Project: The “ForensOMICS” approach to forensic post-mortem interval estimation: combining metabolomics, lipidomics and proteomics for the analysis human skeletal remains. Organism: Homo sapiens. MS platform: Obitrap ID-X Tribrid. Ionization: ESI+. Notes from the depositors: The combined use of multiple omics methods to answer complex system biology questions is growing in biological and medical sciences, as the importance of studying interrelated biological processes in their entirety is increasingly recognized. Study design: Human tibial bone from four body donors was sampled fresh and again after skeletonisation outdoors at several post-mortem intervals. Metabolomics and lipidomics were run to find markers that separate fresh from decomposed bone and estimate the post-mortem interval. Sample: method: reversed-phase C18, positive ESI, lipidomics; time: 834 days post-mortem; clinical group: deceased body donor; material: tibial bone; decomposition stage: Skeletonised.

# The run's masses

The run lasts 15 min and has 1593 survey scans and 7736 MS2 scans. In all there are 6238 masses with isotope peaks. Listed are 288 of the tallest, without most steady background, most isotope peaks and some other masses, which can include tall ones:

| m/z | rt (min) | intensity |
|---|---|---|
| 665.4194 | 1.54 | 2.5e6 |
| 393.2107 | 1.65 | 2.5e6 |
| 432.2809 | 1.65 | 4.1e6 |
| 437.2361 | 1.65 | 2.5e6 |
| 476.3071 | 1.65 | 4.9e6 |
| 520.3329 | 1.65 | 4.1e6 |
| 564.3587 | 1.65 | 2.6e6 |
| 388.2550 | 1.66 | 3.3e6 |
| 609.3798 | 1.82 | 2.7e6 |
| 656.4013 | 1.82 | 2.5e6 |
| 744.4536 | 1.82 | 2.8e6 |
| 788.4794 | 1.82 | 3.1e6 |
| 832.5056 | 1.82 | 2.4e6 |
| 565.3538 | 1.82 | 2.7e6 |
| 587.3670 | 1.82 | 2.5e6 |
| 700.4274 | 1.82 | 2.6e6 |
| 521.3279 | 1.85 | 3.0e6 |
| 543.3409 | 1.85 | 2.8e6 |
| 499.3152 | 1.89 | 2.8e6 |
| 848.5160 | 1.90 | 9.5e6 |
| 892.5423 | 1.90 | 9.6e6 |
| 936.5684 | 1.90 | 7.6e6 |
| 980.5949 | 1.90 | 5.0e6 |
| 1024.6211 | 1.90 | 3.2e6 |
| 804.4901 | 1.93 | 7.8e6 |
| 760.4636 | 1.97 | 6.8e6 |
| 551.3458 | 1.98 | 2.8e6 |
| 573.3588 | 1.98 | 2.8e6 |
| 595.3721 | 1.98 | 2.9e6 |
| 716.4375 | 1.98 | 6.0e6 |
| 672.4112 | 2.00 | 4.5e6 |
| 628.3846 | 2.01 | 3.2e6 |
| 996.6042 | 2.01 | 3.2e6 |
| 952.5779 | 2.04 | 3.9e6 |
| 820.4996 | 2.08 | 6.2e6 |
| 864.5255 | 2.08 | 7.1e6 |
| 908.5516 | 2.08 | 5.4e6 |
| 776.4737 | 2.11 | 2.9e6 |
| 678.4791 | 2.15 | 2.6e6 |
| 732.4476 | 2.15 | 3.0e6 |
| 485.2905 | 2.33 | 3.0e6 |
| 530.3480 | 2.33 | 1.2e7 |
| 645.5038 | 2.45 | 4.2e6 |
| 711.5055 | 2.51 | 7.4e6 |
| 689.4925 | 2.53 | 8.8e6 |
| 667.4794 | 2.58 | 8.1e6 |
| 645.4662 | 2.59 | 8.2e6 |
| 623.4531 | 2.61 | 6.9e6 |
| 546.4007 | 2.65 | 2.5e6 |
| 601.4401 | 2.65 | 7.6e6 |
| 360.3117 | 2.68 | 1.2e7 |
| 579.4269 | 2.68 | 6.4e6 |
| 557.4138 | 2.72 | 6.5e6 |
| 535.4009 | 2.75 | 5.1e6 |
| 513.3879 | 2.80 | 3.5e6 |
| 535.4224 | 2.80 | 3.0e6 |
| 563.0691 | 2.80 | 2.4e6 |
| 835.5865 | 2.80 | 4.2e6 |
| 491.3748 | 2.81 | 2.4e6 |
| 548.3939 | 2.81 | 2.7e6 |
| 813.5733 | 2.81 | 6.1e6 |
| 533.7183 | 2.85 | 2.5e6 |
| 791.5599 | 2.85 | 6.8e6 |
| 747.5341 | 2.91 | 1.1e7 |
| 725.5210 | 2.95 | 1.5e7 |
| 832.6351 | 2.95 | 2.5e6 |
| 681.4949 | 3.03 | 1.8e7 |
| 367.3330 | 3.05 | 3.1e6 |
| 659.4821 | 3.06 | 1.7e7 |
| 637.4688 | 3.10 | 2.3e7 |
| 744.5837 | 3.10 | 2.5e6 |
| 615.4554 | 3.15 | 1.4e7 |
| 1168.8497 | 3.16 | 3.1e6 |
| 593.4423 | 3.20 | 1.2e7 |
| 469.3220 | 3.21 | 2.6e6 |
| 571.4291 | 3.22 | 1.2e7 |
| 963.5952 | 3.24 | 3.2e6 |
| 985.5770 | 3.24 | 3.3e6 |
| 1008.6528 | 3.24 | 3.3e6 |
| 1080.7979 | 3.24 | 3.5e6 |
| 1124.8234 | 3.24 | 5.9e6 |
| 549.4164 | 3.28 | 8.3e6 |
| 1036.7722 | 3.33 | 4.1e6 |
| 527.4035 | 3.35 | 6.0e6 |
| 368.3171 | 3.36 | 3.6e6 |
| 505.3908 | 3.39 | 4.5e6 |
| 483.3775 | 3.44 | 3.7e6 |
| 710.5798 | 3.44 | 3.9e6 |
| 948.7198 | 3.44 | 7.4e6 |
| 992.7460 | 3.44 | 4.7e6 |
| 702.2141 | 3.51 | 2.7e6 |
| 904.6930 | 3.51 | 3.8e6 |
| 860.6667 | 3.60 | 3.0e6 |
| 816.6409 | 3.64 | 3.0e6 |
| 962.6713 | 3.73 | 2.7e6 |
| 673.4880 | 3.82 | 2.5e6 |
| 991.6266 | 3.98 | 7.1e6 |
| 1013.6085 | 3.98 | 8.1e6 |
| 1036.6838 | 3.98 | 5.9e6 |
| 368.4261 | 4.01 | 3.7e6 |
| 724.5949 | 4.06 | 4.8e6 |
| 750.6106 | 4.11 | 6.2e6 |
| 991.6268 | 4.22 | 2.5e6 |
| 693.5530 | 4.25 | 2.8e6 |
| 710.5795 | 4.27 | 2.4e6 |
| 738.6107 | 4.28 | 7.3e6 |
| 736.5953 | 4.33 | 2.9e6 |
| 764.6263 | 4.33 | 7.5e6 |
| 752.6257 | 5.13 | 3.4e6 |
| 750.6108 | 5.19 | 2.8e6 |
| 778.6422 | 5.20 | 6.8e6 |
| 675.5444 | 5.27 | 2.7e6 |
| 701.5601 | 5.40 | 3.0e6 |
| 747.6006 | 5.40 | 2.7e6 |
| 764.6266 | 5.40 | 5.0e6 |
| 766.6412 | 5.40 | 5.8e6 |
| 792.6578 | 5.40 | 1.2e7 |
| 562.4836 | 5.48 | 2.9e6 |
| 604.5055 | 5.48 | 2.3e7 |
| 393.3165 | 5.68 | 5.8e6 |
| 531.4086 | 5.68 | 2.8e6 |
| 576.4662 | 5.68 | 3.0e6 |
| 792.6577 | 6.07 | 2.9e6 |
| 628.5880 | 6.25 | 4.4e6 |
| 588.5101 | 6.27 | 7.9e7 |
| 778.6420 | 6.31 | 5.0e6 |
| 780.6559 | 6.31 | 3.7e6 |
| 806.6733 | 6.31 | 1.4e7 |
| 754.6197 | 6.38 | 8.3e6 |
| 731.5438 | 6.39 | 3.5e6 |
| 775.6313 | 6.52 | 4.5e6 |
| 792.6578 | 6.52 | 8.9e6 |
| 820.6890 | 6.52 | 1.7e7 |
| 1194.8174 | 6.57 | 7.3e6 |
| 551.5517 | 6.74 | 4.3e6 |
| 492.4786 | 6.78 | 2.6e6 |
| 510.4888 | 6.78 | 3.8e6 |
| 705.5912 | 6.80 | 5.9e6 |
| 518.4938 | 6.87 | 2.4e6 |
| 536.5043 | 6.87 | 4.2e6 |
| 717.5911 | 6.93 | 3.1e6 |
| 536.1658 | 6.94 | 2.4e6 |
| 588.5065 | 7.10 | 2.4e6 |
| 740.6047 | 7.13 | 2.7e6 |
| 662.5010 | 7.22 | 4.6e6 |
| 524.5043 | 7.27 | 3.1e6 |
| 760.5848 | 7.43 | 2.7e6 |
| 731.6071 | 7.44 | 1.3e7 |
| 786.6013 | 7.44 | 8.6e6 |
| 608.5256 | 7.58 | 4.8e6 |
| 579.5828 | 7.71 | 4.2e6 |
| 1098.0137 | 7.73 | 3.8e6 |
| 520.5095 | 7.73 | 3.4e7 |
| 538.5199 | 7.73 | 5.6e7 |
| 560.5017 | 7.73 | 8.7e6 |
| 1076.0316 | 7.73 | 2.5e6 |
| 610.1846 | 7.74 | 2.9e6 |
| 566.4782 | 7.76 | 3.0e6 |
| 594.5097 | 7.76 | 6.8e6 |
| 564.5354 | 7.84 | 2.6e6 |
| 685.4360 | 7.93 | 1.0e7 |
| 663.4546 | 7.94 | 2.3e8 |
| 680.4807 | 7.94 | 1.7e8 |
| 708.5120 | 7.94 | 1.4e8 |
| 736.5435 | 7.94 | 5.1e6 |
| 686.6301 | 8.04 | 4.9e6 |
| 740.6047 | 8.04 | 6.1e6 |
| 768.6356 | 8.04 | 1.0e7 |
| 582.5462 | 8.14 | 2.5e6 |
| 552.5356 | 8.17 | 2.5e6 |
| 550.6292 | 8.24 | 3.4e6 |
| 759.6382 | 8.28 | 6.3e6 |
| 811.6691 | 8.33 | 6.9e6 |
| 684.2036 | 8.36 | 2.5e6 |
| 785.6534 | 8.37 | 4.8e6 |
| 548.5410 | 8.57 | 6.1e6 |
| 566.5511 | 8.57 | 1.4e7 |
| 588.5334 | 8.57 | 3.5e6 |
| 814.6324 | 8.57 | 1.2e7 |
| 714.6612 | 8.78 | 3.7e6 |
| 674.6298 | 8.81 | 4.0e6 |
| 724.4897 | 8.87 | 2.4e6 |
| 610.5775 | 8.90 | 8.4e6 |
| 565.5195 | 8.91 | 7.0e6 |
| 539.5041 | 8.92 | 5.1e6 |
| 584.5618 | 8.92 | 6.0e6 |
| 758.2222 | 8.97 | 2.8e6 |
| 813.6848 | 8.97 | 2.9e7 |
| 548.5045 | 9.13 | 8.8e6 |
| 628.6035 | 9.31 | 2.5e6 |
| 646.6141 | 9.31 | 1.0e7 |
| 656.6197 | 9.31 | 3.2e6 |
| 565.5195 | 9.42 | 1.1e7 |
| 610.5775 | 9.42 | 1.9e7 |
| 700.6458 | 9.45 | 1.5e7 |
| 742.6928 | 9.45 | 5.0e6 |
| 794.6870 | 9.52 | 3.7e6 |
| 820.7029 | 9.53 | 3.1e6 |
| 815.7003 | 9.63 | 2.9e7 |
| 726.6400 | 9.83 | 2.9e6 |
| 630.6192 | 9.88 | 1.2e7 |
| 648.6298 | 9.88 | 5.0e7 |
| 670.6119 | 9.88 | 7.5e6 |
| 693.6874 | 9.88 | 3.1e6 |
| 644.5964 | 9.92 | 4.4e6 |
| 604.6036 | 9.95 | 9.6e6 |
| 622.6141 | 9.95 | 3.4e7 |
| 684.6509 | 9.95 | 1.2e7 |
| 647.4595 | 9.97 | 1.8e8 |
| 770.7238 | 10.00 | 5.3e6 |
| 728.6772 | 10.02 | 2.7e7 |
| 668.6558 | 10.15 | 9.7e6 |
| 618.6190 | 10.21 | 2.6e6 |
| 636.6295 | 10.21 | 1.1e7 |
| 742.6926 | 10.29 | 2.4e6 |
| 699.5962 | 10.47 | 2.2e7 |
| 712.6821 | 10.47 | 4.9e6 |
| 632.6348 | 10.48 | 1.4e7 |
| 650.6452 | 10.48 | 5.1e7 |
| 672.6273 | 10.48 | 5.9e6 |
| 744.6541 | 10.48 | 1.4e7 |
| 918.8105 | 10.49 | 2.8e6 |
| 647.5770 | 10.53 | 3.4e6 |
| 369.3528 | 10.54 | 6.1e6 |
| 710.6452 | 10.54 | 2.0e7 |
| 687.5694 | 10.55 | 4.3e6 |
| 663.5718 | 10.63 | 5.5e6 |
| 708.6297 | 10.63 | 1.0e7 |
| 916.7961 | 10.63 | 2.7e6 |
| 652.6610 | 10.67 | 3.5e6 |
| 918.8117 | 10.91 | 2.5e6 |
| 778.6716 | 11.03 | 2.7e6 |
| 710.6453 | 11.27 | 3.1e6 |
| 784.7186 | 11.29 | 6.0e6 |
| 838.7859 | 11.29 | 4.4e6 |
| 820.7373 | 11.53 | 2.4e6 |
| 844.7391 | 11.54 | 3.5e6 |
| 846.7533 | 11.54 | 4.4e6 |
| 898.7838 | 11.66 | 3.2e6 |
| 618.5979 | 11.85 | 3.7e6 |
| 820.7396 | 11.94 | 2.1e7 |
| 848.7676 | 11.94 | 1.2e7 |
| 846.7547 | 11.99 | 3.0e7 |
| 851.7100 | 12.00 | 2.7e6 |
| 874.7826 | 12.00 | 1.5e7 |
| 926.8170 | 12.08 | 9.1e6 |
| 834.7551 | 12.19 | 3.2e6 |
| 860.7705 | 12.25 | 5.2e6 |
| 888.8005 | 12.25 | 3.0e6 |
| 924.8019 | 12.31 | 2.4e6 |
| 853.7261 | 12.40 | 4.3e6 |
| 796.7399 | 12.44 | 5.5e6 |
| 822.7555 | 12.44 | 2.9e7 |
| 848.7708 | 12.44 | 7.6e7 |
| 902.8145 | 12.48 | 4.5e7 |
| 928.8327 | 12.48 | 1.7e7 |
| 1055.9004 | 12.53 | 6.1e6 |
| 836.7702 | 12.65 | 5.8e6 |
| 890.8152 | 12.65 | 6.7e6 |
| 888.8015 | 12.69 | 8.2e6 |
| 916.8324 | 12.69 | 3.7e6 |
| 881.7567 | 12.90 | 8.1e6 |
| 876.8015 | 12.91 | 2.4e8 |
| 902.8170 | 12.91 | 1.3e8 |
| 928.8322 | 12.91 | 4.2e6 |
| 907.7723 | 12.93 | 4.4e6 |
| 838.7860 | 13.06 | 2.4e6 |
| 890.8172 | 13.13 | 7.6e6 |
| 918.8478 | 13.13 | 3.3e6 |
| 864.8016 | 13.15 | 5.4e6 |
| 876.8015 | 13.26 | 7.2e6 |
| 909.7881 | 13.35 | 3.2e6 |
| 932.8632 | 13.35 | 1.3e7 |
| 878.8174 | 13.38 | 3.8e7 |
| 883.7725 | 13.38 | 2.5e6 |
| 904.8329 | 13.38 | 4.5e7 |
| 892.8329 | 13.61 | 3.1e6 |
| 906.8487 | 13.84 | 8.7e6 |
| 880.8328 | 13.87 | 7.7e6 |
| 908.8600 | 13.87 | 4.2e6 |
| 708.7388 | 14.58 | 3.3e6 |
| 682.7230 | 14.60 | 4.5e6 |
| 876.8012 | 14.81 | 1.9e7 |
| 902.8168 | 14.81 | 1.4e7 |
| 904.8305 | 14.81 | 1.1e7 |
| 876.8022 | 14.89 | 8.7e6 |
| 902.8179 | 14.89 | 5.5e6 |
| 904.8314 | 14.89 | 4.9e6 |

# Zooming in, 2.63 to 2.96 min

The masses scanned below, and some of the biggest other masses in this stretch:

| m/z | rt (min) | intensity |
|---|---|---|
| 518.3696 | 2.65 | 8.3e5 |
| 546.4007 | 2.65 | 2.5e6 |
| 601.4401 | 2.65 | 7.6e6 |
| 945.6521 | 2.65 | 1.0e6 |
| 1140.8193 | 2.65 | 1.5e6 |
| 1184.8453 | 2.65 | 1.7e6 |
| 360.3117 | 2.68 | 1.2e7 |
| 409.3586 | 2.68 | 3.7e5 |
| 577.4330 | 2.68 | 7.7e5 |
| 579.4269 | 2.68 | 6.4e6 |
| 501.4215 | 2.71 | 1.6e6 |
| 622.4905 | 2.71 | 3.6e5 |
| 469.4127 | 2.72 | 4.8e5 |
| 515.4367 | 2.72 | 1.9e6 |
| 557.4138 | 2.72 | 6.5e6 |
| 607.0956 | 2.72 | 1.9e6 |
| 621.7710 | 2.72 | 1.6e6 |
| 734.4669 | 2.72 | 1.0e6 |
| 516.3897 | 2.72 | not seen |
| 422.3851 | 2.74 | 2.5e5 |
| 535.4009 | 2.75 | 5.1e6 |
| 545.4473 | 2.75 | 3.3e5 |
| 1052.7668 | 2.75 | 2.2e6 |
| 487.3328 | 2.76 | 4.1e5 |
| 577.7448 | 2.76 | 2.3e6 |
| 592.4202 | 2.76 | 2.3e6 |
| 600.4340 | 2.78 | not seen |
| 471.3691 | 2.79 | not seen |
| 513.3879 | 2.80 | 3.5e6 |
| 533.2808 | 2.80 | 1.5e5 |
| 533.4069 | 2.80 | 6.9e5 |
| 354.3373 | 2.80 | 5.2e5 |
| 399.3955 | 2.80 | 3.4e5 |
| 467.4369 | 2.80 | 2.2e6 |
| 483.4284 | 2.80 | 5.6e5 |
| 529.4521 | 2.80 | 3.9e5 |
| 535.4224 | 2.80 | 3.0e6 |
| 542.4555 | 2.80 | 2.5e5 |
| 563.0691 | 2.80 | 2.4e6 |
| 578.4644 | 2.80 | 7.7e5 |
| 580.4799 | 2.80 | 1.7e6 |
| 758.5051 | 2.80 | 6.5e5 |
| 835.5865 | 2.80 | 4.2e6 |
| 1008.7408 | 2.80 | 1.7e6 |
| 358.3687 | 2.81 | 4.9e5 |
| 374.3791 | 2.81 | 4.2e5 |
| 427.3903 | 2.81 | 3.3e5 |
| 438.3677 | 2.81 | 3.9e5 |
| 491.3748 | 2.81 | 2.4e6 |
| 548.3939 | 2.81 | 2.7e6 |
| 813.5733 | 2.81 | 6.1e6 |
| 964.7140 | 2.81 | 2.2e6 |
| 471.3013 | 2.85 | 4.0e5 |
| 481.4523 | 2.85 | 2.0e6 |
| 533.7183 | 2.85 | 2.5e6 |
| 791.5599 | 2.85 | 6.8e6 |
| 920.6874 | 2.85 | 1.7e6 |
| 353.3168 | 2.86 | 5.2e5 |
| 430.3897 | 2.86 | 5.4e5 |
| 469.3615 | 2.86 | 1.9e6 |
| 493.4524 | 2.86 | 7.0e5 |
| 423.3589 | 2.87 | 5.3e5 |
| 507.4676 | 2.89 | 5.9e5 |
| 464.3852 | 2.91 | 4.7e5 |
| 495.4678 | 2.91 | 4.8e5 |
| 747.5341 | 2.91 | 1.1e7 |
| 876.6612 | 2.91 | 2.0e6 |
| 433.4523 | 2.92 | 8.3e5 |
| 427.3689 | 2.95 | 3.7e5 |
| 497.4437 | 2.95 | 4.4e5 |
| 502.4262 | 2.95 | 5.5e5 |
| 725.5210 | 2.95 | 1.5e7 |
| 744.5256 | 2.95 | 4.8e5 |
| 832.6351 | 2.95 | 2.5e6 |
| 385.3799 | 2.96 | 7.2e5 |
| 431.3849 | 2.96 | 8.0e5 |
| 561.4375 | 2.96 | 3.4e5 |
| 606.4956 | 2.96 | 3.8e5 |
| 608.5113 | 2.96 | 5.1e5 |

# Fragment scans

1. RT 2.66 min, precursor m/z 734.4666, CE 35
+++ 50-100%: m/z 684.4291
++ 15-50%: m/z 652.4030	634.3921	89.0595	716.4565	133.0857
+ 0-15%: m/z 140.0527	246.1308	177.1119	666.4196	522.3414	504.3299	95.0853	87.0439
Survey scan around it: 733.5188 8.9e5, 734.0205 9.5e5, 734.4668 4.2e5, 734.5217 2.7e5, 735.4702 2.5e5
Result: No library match. No formula scored well. Small ions: 95.0853 C7H11+, 89.0595 C4H9O2+, 87.0439 C4H7O2+. Often a marker: 89.0595 (polyethylene glycol unit); isomers are possible. The spectrum may be mixed.

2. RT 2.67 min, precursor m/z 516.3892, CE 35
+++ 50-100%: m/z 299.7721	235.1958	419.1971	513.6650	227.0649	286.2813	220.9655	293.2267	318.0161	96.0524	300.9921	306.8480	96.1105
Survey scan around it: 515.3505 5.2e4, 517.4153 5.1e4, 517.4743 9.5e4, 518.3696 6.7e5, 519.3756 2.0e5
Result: Tentative composition C28H54NO7+. A better scan would help confirm this.

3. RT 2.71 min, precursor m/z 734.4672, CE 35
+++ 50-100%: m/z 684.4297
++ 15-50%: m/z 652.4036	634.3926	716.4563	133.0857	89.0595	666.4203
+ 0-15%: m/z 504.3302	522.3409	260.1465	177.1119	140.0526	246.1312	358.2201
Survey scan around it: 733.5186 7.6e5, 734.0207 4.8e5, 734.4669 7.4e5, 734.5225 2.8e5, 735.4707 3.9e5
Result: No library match. Ranked ion formulas (unconfirmed): C35H69NNaO13+, score 0.30; C36H73NNaO8S2+, score 0.12. Small ions: 89.0595 C4H9O2+. Often a marker: 89.0595 (polyethylene glycol unit); isomers are possible. The spectrum may be mixed.

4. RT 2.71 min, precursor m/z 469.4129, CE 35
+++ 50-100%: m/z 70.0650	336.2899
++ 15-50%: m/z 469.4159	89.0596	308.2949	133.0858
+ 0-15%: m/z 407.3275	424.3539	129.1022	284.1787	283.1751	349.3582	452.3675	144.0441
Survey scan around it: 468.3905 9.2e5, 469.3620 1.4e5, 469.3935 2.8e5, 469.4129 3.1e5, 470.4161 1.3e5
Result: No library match. No formula scored well. Small ions: 129.1022 C6H13N2O+, 89.0596 C4H9O2+, 70.0650 C4H8N+. Often a marker: 89.0596 (polyethylene glycol unit), 70.0650 (proline immonium); isomers are possible. The spectrum may be mixed.

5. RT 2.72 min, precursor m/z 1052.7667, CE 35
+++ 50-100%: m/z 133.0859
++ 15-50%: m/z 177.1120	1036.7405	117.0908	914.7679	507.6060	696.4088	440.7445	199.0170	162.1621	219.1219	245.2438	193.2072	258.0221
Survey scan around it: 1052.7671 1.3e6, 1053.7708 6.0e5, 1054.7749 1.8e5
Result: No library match. No formula scored well. Small ions: 117.0908 C6H13O2+.

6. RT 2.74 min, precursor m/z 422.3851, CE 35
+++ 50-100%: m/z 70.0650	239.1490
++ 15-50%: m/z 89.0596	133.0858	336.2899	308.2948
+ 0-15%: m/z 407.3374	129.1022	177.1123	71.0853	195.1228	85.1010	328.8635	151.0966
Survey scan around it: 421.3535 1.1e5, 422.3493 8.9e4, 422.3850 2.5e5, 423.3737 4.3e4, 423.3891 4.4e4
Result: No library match. No formula scored well. Small ions: 129.1022 C6H13N2O+, 89.0596 C4H9O2+, 71.0853 C5H11+, 70.0650 C4H8N+. Often a marker: 89.0596 (polyethylene glycol unit), 70.0650 (proline immonium); isomers are possible.

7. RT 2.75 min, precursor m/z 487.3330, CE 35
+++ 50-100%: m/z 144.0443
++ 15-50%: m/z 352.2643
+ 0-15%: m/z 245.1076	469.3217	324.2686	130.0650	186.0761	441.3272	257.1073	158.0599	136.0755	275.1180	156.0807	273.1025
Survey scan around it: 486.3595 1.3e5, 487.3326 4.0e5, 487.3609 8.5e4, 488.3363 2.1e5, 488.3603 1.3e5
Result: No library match. Ranked ion formulas (unconfirmed): C32H43N2O2+, score 0.74. Top candidate: [M+H]+ of C32H42N2O2. Assuming C32H43N2O2+: fragments: 469.3217 C32H41N2O+, 441.3272 C31H41N2+, 352.2643 C24H34NO+, 324.2686 C23H34N+, 245.1076 C17H13N2+, 144.0443 C9H6NO+, 130.0650 C9H8N+. Precursor loses H2O to 469.3217.

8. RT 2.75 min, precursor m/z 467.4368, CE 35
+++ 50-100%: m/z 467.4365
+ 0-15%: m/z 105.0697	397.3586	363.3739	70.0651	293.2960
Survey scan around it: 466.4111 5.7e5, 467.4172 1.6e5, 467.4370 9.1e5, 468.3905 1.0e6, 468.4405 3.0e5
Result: The ion is C32H55N2+. Confidence 0.95. Class: Azoles.
Assigned peaks: 70.0651: C4H8N+; 105.0697: C8H9+; 293.2960: C19H37N2+ (C13H18 lost); 363.3739: C24H47N2+ (C8H8 lost); 397.3586: C27H45N2+ (C5H10 lost); 467.4365: C32H55N2+ precursor

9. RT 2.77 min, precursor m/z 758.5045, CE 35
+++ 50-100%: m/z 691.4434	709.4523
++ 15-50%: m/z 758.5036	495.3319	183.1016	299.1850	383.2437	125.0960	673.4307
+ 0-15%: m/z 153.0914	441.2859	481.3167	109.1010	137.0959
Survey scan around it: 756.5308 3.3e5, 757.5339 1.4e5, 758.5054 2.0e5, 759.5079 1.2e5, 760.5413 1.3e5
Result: Likely formula C40H68O12 ([M+NH4]+, ion C40H72NO12+). Confidence 0.97.
Assigned peaks: 109.1010: C8H13+; 125.0960: C8H13O+; 137.0959: C9H13O+; 153.0914: C9H13O2+; 183.1016: C10H15O3+; 299.1850: C16H27O5+; 383.2437: C21H35O6+; 441.2859: C24H41O7+; 481.3167: C27H45O7+; 495.3319: C28H47O7+; 673.4307: C39H61O9+; 691.4434: C39H63O10+; 709.4523: C39H65O11+; 758.5036: C40H72NO12+ precursor
Ranked candidates for C40H68O12 [M+NH4]+: COC1CC(CC2CCC(C)C(C(C)C(=O)O)O2)OC2(OC(C)(C3CCC(C)(C4OC(C(O)C(C)CC(C)C(O)C(=O)O)CC4C)O3)CC2C)C1C, p=0.20; CCC1(C2OC(C3OC(COC(C)=O)(OC)C(C)CC3C)CC2C)CCC(C2(C)CCC3(CC(O)C(C)C(C(C)C(OC)C(C)C(=O)OC)O3)O2)O1, p=0.04; other, p=0.76

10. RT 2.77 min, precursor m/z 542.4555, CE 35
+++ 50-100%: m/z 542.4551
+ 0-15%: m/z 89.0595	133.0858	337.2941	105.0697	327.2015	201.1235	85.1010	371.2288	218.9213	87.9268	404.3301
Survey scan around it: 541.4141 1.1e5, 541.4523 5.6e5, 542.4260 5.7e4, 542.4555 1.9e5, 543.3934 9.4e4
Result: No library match. No formula scored well. Small ions: 105.0697 C8H9+, 89.0595 C4H9O2+, 85.1010 C6H13+. Often a marker: 89.0595 (polyethylene glycol unit); isomers are possible.

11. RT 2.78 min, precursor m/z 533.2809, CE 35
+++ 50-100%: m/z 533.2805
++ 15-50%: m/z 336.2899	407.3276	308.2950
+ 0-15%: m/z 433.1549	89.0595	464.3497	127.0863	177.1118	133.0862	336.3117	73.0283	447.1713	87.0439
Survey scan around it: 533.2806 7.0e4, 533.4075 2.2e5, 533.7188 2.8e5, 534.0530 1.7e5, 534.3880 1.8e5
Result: Tentative composition C35H37N2O3+. A better scan would help confirm this. The spectrum may be mixed.

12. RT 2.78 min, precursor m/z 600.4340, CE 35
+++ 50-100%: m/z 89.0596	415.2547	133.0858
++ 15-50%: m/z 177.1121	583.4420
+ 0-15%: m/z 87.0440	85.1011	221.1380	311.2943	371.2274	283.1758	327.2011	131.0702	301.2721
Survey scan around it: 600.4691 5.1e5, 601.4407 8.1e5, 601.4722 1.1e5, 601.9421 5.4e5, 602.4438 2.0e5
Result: Likely formula C29H58O11 ([M+NH4]+, ion C29H62NO11+). Confidence 0.95.
Assigned peaks: 85.1011: C6H13+; 87.0440: C4H7O2+; 89.0596: C4H9O2+; 131.0702: C6H11O3+; 177.1121: C8H17O4+; 221.1380: C10H21O5+; 283.1758: C12H27O7+; 311.2943: C20H39O2+; 327.2011: C14H31O8+; 371.2274: C16H35O9+; 415.2547: C18H39O10+ (C11H23NO lost)
Ranked candidates for C29H58O11 [M+NH4]+: CCCCCCCCCCCOCCOCCOCCOCCOCCOCCOCCOCCOCC(=O)O (in silico), p=0.15; CCCCCCCCCCC(=O)OCCOCCOCCOCCOCCOCCOCCOCCOCCO (in silico), p=0.04; other, p=0.81

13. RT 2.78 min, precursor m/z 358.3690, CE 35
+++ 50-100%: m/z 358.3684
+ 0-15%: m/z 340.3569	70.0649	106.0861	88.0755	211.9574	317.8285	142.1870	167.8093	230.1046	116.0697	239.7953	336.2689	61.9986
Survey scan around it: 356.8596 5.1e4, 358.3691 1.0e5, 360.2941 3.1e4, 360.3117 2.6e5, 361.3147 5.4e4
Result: The ion is C22H48NO2+. A better scan would help confirm this.

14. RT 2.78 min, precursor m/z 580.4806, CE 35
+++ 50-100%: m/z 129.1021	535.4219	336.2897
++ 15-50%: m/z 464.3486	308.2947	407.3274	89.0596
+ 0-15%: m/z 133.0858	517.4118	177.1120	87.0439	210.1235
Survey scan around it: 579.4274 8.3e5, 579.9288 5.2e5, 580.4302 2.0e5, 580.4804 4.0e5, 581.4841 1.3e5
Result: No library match. No formula scored well. Precursor loses C2H7N to 535.4219. Small ions: 129.1021 C6H13N2O+, 89.0596 C4H9O2+. Often a marker: 89.0596 (polyethylene glycol unit); isomers are possible. The spectrum may be mixed.

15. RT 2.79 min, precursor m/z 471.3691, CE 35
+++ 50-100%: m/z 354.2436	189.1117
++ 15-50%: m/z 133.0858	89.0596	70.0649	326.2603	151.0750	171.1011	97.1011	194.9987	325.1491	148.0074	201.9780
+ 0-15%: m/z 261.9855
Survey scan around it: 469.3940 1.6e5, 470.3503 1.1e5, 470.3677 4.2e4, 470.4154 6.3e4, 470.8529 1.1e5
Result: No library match. No formula scored well. Small ions: 97.1011 C7H13+, 89.0596 C4H9O2+, 70.0649 C4H8N+. Often a marker: 89.0596 (polyethylene glycol unit), 70.0649 (proline immonium); isomers are possible.

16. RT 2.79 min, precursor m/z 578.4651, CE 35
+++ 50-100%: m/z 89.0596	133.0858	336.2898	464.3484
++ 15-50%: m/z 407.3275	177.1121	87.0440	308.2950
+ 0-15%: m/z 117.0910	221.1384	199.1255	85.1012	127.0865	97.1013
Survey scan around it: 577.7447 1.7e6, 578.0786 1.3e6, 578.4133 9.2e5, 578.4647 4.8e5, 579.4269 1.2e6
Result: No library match. No formula scored well. Small ions: 127.0865 C6H11N2O+, 117.0910 C6H13O2+, 97.1013 C7H13+, 89.0596 C4H9O2+, 87.0440 C4H7O2+, 85.1012 C6H13+. Often a marker: 89.0596 (polyethylene glycol unit); isomers are possible. The spectrum may be mixed.

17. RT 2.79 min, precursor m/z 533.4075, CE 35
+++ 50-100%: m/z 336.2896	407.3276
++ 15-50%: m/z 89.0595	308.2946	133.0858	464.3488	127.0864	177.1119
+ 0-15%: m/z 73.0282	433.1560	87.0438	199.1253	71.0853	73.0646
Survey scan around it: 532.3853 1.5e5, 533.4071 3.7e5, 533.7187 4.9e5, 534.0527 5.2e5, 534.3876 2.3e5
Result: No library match. No formula scored well. Small ions: 127.0864 C6H11N2O+, 89.0595 C4H9O2+, 87.0438 C4H7O2+, 73.0646 C4H9O+, 73.0282 C3H5O2+, 71.0853 C5H11+. Often a marker: 89.0595 (polyethylene glycol unit); isomers are possible. The spectrum may be mixed.

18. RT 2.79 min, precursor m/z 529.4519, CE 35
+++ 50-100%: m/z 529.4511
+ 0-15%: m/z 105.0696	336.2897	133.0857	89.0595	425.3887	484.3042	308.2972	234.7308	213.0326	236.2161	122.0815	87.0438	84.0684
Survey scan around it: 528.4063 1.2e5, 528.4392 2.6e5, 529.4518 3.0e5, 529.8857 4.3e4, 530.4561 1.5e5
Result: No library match. No formula scored well. Small ions: 122.0815 C4H12NO3+, 105.0696 C8H9+, 89.0595 C4H9O2+, 87.0438 C4H7O2+. Often a marker: 89.0595 (polyethylene glycol unit); isomers are possible.

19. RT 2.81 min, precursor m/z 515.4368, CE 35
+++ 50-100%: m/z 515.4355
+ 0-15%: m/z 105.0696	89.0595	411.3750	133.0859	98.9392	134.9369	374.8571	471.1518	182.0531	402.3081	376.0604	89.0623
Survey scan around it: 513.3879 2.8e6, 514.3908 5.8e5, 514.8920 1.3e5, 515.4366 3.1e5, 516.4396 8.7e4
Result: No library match. No formula scored well. Small ions: 105.0696 C8H9+, 89.0595 C4H9O2+. Often a marker: 89.0595 (polyethylene glycol unit); isomers are possible.

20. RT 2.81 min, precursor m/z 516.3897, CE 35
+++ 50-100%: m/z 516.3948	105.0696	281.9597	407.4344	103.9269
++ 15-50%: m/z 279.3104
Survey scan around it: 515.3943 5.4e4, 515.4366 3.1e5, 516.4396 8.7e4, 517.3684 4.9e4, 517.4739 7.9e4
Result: Tentative composition C28H54NO7+. A better scan would help confirm this.

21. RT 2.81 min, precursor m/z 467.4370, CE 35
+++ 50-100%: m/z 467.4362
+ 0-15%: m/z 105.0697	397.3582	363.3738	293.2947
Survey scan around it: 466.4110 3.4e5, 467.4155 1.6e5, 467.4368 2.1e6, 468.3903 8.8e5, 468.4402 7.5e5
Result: Likely formula C32H55N2 ([M]+, ion C32H55N2+). Confidence 0.95.
Assigned peaks: 105.0697: C8H9+; 293.2947: C19H37N2+ (C13H18 lost); 363.3738: C24H47N2+ (C8H8 lost); 397.3582: C27H45N2+ (C5H10 lost); 467.4362: C32H55N2+ precursor
Ranked candidates for C32H55N2 [M]+: CCCCCCCCCCCCCCCCc1n(CCCCC)cc[n+]1CCc1ccccc1 (in silico), p=0.21; other, p=0.79

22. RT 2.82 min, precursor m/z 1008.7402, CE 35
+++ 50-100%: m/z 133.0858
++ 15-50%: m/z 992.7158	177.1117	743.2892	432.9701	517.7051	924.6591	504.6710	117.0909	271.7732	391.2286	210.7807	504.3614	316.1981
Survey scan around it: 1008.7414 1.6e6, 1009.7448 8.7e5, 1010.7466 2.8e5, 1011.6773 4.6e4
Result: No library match. No formula scored well. Small ions: 117.0909 C6H13O2+.

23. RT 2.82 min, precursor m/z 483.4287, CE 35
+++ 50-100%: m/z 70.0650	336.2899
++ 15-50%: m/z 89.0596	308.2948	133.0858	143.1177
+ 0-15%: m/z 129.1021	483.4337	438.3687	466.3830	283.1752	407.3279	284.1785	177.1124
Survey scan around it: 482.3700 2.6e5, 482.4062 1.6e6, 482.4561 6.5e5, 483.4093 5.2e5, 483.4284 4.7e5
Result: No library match. No formula scored well. Small ions: 143.1177 C7H15N2O+, 129.1021 C6H13N2O+, 89.0596 C4H9O2+, 70.0650 C4H8N+. Often a marker: 89.0596 (polyethylene glycol unit), 70.0650 (proline immonium); isomers are possible. The spectrum may be mixed.

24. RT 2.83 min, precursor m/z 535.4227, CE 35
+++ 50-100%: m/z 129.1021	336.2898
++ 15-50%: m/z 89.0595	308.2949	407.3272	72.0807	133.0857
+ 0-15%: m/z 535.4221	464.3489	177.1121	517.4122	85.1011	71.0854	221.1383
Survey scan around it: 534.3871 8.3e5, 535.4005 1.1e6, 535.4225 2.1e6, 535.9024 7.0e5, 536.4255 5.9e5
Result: Tentative composition C30H55N4O4+. Confidence 0.70.
Assigned peaks: 71.0854: C5H11+; 72.0807: C4H10N+; 85.1011: C6H13+; 129.1021: C6H13N2O+; 308.2949: C20H38NO+; 336.2898: C21H38NO2+ (C9H17N3O2 lost); 407.3272: C24H43N2O3+ (C6H12N2O lost); 464.3489: C26H46N3O4+ (C4H9N lost); 517.4122: C30H53N4O3+ (H2O lost); 535.4221: C30H55N4O4+ precursor

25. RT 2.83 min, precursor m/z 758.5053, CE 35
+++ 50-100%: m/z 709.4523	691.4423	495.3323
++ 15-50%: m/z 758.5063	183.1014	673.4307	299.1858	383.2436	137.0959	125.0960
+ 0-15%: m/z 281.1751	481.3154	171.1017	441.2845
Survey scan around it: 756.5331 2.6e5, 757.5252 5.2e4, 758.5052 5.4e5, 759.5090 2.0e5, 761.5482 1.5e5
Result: Likely formula C40H68O12 ([M+NH4]+, ion C40H72NO12+). Confidence 0.97.
Assigned peaks: 125.0960: C8H13O+; 137.0959: C9H13O+; 171.1017: C9H15O3+; 183.1014: C10H15O3+; 281.1751: C16H25O4+; 299.1858: C16H27O5+; 383.2436: C21H35O6+; 441.2845: C24H41O7+; 481.3154: C27H45O7+; 495.3323: C28H47O7+; 673.4307: C39H61O9+; 691.4423: C39H63O10+; 709.4523: C39H65O11+; 758.5063: C40H72NO12+ precursor
Ranked candidates for C40H68O12 [M+NH4]+: COC1CC(CC2CCC(C)C(C(C)C(=O)O)O2)OC2(OC(C)(C3CCC(C)(C4OC(C(O)C(C)CC(C)C(O)C(=O)O)CC4C)O3)CC2C)C1C, p=0.20; CCC1(C2OC(C3OC(COC(C)=O)(OC)C(C)CC3C)CC2C)CCC(C2(C)CCC3(CC(O)C(C)C(C(C)C(OC)C(C)C(=O)OC)O3)O2)O1, p=0.04; other, p=0.76

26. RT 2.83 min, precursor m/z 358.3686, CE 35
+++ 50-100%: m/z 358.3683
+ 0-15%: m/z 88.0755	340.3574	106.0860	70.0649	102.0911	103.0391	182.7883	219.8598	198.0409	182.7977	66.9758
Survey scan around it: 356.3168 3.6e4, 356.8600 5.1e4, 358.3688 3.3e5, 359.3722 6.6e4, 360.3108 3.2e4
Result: The ion is C22H48NO2+. Confidence 1.00.
Assigned peaks: 340.3574: C22H46NO+ (H2O lost); 358.3683: C22H48NO2+ precursor

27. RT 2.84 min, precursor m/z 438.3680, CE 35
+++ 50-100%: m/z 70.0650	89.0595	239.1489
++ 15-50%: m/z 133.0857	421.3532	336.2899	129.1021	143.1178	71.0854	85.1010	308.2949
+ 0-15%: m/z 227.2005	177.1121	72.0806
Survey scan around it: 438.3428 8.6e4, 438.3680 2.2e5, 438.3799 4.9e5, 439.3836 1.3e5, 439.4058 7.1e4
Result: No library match. No formula scored well. Small ions: 143.1178 C7H15N2O+, 129.1021 C6H13N2O+, 89.0595 C4H9O2+, 85.1010 C6H13+, 72.0806 C4H10N+, 71.0854 C5H11+, 70.0650 C4H8N+. Often a marker: 89.0595 (polyethylene glycol unit), 70.0650 (proline immonium); isomers are possible. The spectrum may be mixed.

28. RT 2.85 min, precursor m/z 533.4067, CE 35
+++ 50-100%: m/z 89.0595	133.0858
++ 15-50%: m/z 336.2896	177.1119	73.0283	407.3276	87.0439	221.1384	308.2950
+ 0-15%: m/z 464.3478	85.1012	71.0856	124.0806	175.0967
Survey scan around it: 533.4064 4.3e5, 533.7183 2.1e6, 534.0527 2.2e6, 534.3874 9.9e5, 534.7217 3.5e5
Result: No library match. No formula scored well. Small ions: 89.0595 C4H9O2+, 87.0439 C4H7O2+, 85.1012 C6H13+, 73.0283 C3H5O2+, 71.0856 C5H11+. Often a marker: 89.0595 (polyethylene glycol unit); isomers are possible. The spectrum may be mixed.

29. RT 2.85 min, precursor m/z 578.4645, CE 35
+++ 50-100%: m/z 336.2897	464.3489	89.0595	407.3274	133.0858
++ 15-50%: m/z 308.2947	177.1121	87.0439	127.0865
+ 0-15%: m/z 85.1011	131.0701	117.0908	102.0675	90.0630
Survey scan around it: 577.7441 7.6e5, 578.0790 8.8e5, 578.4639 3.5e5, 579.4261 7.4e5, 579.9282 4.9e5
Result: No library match. No formula scored well. Small ions: 131.0701 C6H11O3+, 127.0865 C6H11N2O+, 117.0908 C6H13O2+, 89.0595 C4H9O2+, 87.0439 C4H7O2+, 85.1011 C6H13+. Often a marker: 89.0595 (polyethylene glycol unit); isomers are possible. The spectrum may be mixed.

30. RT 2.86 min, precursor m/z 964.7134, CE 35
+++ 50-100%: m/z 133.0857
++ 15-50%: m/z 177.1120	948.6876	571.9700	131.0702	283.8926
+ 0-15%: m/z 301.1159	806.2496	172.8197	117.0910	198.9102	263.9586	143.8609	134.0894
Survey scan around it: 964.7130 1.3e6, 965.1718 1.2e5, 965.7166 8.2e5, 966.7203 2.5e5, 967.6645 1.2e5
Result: Likely formula C48H98O17 ([M+NH4]+, ion C48H102NO17+). Confidence 0.89. Class: Organooxygen compounds. A better scan would help confirm this.
Assigned peaks: 117.0910: C6H13O2+; 131.0702: C6H11O3+; 177.1120: C8H17O4+; 301.1159: C13H19NO7+•
Ranked candidates for C48H98O17 [M+NH4]+: CCCCCCCCCCCCCCCCOCCOCCOCCOCCOCCOCCOCCOCCOCCOCCOCCOCCOCCOCCOCCOCCO, p=0.39; other, p=0.61

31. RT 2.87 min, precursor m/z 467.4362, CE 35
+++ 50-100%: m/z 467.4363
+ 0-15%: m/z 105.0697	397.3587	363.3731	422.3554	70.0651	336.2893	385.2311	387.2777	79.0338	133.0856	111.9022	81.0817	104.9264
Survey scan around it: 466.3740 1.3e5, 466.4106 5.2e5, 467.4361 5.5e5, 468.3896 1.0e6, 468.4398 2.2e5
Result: Tentative composition C32H55N2+. Confidence 0.65.
Assigned peaks: 70.0651: C4H8N+; 105.0697: C8H9+; 363.3731: C24H47N2+ (C8H8 lost); 397.3587: C27H45N2+ (C5H10 lost); 467.4363: C32H55N2+ precursor
Ranked candidates for C32H54N2 [M+H]+: haliclonacyclamine F, C1=CCCCCCC2CN3CCC=CCCCCCCC4CC(CN(CCC=CC1)C4)C2CC3, p=0.21; haliclonacyclamine E, C1=CCCCCCCC2CN3CCC=CCCCCCCC4CC(CN(CCC=C1)C4)C2CC3, p=0.13; other, p=0.66

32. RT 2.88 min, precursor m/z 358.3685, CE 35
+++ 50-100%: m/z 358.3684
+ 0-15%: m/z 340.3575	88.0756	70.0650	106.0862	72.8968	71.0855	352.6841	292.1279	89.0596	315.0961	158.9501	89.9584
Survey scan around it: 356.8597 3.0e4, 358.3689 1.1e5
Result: Tentative composition C22H48NO2+. Confidence 0.84.
Assigned peaks: 70.0650: C4H8N+; 71.0855: C5H11+; 88.0756: C4H10NO+; 106.0862: C4H12NO2+; 340.3575: C22H46NO+ (H2O lost); 358.3684: C22H48NO2+ precursor

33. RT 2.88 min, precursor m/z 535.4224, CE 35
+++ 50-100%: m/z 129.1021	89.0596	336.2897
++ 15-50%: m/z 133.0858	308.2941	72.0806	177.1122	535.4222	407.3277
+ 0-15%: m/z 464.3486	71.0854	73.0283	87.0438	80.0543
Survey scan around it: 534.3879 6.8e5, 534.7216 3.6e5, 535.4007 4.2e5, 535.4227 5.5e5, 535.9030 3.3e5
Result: Tentative composition C30H55N4O4+. Confidence 0.70. The spectrum may be mixed.
Assigned peaks: 71.0854: C5H11+; 72.0806: C4H10N+; 73.0283: C3H5O2+; 87.0438: C4H7O2+; 129.1021: C6H13N2O+; 308.2941: C20H38NO+; 336.2897: C21H38NO2+ (C9H17N3O2 lost); 407.3277: C24H43N2O3+ (C6H12N2O lost); 464.3486: C26H46N3O4+ (C4H9N lost); 535.4222: C30H55N4O4+ precursor
Ranked candidates for C30H54N4O4 [M+H]+: CCCCCCCCCCCCCCCC(=O)N1CCCC1C(=O)NC(C)C(=O)NCC(=O)N1CCCC1 (in silico), p=0.14; other, p=0.86

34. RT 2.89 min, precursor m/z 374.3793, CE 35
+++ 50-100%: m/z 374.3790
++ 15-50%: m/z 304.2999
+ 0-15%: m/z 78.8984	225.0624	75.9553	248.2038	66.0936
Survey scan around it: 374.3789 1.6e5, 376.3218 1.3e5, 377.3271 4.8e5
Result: The ion is C26H48N+. A better scan would help confirm this. Confidence 0.95.
Assigned peaks: 304.2999: C21H38N+ (C5H10 lost); 374.3790: C26H48N+ precursor
Ranked candidates for C26H48N [M]+: 3,5-dioctyl-1-pentylpyridin-1-ium, CCCCCCCCc1cc(CCCCCCCC)c[n+](CCCCC)c1, p=0.20; 4-hexadecyl-1-pentylpyridin-1-ium, CCCCCCCCCCCCCCCCc1cc[n+](CCCCC)cc1, p=0.03; other, p=0.77

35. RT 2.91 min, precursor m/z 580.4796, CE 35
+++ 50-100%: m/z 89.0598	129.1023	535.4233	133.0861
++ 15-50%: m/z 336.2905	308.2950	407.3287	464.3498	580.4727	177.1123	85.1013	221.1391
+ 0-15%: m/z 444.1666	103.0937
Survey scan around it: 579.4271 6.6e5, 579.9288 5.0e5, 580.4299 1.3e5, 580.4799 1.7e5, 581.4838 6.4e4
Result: Tentative composition C32H62N5O4+. This ion alone may not settle the call. Confidence 0.89. The spectrum may be mixed.
Assigned peaks: 85.1013: C6H13+; 129.1023: C6H13N2O+; 308.2950: C20H38NO+; 336.2905: C21H38NO2+; 464.3498: C26H46N3O4+ (C6H16N2 lost); 535.4233: C30H55N4O4+ (C2H7N lost); 580.4727: C32H62N5O4+ precursor

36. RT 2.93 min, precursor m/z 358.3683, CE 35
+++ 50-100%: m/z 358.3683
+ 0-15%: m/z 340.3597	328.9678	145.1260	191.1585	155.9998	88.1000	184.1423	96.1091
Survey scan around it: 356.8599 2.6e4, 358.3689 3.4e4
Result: Tentative composition C22H48NO2+.

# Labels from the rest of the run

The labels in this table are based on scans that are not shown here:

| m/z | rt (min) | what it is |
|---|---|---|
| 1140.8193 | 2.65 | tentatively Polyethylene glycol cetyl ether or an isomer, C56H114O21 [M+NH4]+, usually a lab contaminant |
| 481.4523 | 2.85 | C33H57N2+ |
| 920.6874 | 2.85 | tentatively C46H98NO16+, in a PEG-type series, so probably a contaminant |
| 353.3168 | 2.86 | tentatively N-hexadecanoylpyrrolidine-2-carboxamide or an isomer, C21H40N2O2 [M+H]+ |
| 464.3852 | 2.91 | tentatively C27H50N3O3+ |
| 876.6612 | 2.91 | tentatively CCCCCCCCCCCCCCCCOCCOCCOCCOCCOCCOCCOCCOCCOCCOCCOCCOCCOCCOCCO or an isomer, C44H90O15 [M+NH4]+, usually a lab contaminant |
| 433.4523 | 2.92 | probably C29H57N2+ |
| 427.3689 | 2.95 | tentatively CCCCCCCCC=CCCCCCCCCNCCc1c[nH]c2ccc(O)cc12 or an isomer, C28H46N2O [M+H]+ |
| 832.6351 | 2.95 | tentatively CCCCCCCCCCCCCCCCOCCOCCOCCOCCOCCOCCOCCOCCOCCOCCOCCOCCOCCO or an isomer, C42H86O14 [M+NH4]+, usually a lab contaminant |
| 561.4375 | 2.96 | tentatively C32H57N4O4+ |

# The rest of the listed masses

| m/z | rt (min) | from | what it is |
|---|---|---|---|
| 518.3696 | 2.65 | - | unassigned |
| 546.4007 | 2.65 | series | likely a PEG-type polymer or detergent, in a series with steps of C2H4O |
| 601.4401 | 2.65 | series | likely a PEG-type polymer or detergent, in a series with steps of C2H4O |
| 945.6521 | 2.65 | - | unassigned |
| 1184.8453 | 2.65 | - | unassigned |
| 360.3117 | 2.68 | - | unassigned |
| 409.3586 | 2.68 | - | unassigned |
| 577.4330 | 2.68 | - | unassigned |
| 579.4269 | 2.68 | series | likely a PEG-type polymer or detergent, in a series with steps of C2H4O |
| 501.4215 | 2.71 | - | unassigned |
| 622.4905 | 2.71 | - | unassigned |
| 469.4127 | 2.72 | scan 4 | unassigned |
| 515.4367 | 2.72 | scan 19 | unassigned |
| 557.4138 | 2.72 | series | likely a PEG-type polymer or detergent, in a series with steps of C2H4O |
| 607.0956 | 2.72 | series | likely a PEG-type polymer or detergent, in a series with steps of C2H4O |
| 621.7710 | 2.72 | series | likely a PEG-type polymer or detergent, in a series with steps of C2H4O |
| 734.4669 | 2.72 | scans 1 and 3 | unassigned |
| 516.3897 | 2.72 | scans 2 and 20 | tentatively C28H54NO7+ (not in the survey scan, so doubtful) |
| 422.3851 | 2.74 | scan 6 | unassigned |
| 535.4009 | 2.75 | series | likely a PEG-type polymer or detergent, in a series with steps of C2H4O |
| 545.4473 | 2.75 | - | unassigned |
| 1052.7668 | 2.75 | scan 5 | unassigned |
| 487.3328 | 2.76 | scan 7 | unassigned |
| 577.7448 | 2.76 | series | likely a PEG-type polymer or detergent, in a series with steps of C2H4O |
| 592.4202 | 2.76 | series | likely a PEG-type polymer or detergent, in a series with steps of C2H4O |
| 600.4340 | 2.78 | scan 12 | probably C29H58O11 [M+NH4]+ (not in the survey scan, so doubtful) |
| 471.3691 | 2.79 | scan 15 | unassigned |
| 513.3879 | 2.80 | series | likely a PEG-type polymer or detergent, in a series with steps of C2H4O |
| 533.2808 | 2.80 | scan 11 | tentatively C35H37N2O3+ (the spectrum may be mixed) |
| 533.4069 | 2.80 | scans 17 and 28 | unassigned |
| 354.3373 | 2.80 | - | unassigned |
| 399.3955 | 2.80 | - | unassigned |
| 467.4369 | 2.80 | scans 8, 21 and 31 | probably C32H55N2 [M]+ |
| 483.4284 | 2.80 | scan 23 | unassigned |
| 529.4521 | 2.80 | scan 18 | unassigned |
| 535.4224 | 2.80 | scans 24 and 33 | tentatively C30H55N4O4+ |
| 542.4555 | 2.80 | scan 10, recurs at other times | unassigned (perhaps background, or a peak's tail) |
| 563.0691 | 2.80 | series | likely a PEG-type polymer or detergent, in a series with steps of C2H4O |
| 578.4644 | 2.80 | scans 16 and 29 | unassigned |
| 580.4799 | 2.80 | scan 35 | tentatively C32H62N5O4+ (the spectrum may be mixed) |
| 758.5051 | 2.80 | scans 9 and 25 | probably C40H68O12 [M+NH4]+ |
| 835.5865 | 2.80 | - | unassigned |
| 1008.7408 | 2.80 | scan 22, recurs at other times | unassigned (perhaps background, or a peak's tail) |
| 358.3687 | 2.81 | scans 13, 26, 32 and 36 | probably C22H48NO2+ |
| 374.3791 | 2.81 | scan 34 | probably C26H48N+ |
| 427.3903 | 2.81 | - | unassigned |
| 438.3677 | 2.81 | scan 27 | unassigned |
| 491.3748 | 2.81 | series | likely a PEG-type polymer or detergent, in a series with steps of C2H4O |
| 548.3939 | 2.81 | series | likely a PEG-type polymer or detergent, in a series with steps of C2H4O |
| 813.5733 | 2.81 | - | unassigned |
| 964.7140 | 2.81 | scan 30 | probably C48H98O17 [M+NH4]+, in a PEG-type series, so probably a contaminant |
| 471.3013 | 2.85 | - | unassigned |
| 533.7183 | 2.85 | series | likely a PEG-type polymer or detergent, in a series with steps of C2H4O |
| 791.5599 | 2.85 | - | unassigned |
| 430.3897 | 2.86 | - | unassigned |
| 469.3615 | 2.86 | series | likely a PEG-type polymer or detergent, in a series with steps of C2H4O |
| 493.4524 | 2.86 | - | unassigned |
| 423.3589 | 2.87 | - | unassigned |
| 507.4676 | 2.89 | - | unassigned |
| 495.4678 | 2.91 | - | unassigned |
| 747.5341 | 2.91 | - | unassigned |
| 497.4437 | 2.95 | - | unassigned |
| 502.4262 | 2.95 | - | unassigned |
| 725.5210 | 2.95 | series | likely a PEG-type polymer or detergent, in a series with steps of C2H4O |
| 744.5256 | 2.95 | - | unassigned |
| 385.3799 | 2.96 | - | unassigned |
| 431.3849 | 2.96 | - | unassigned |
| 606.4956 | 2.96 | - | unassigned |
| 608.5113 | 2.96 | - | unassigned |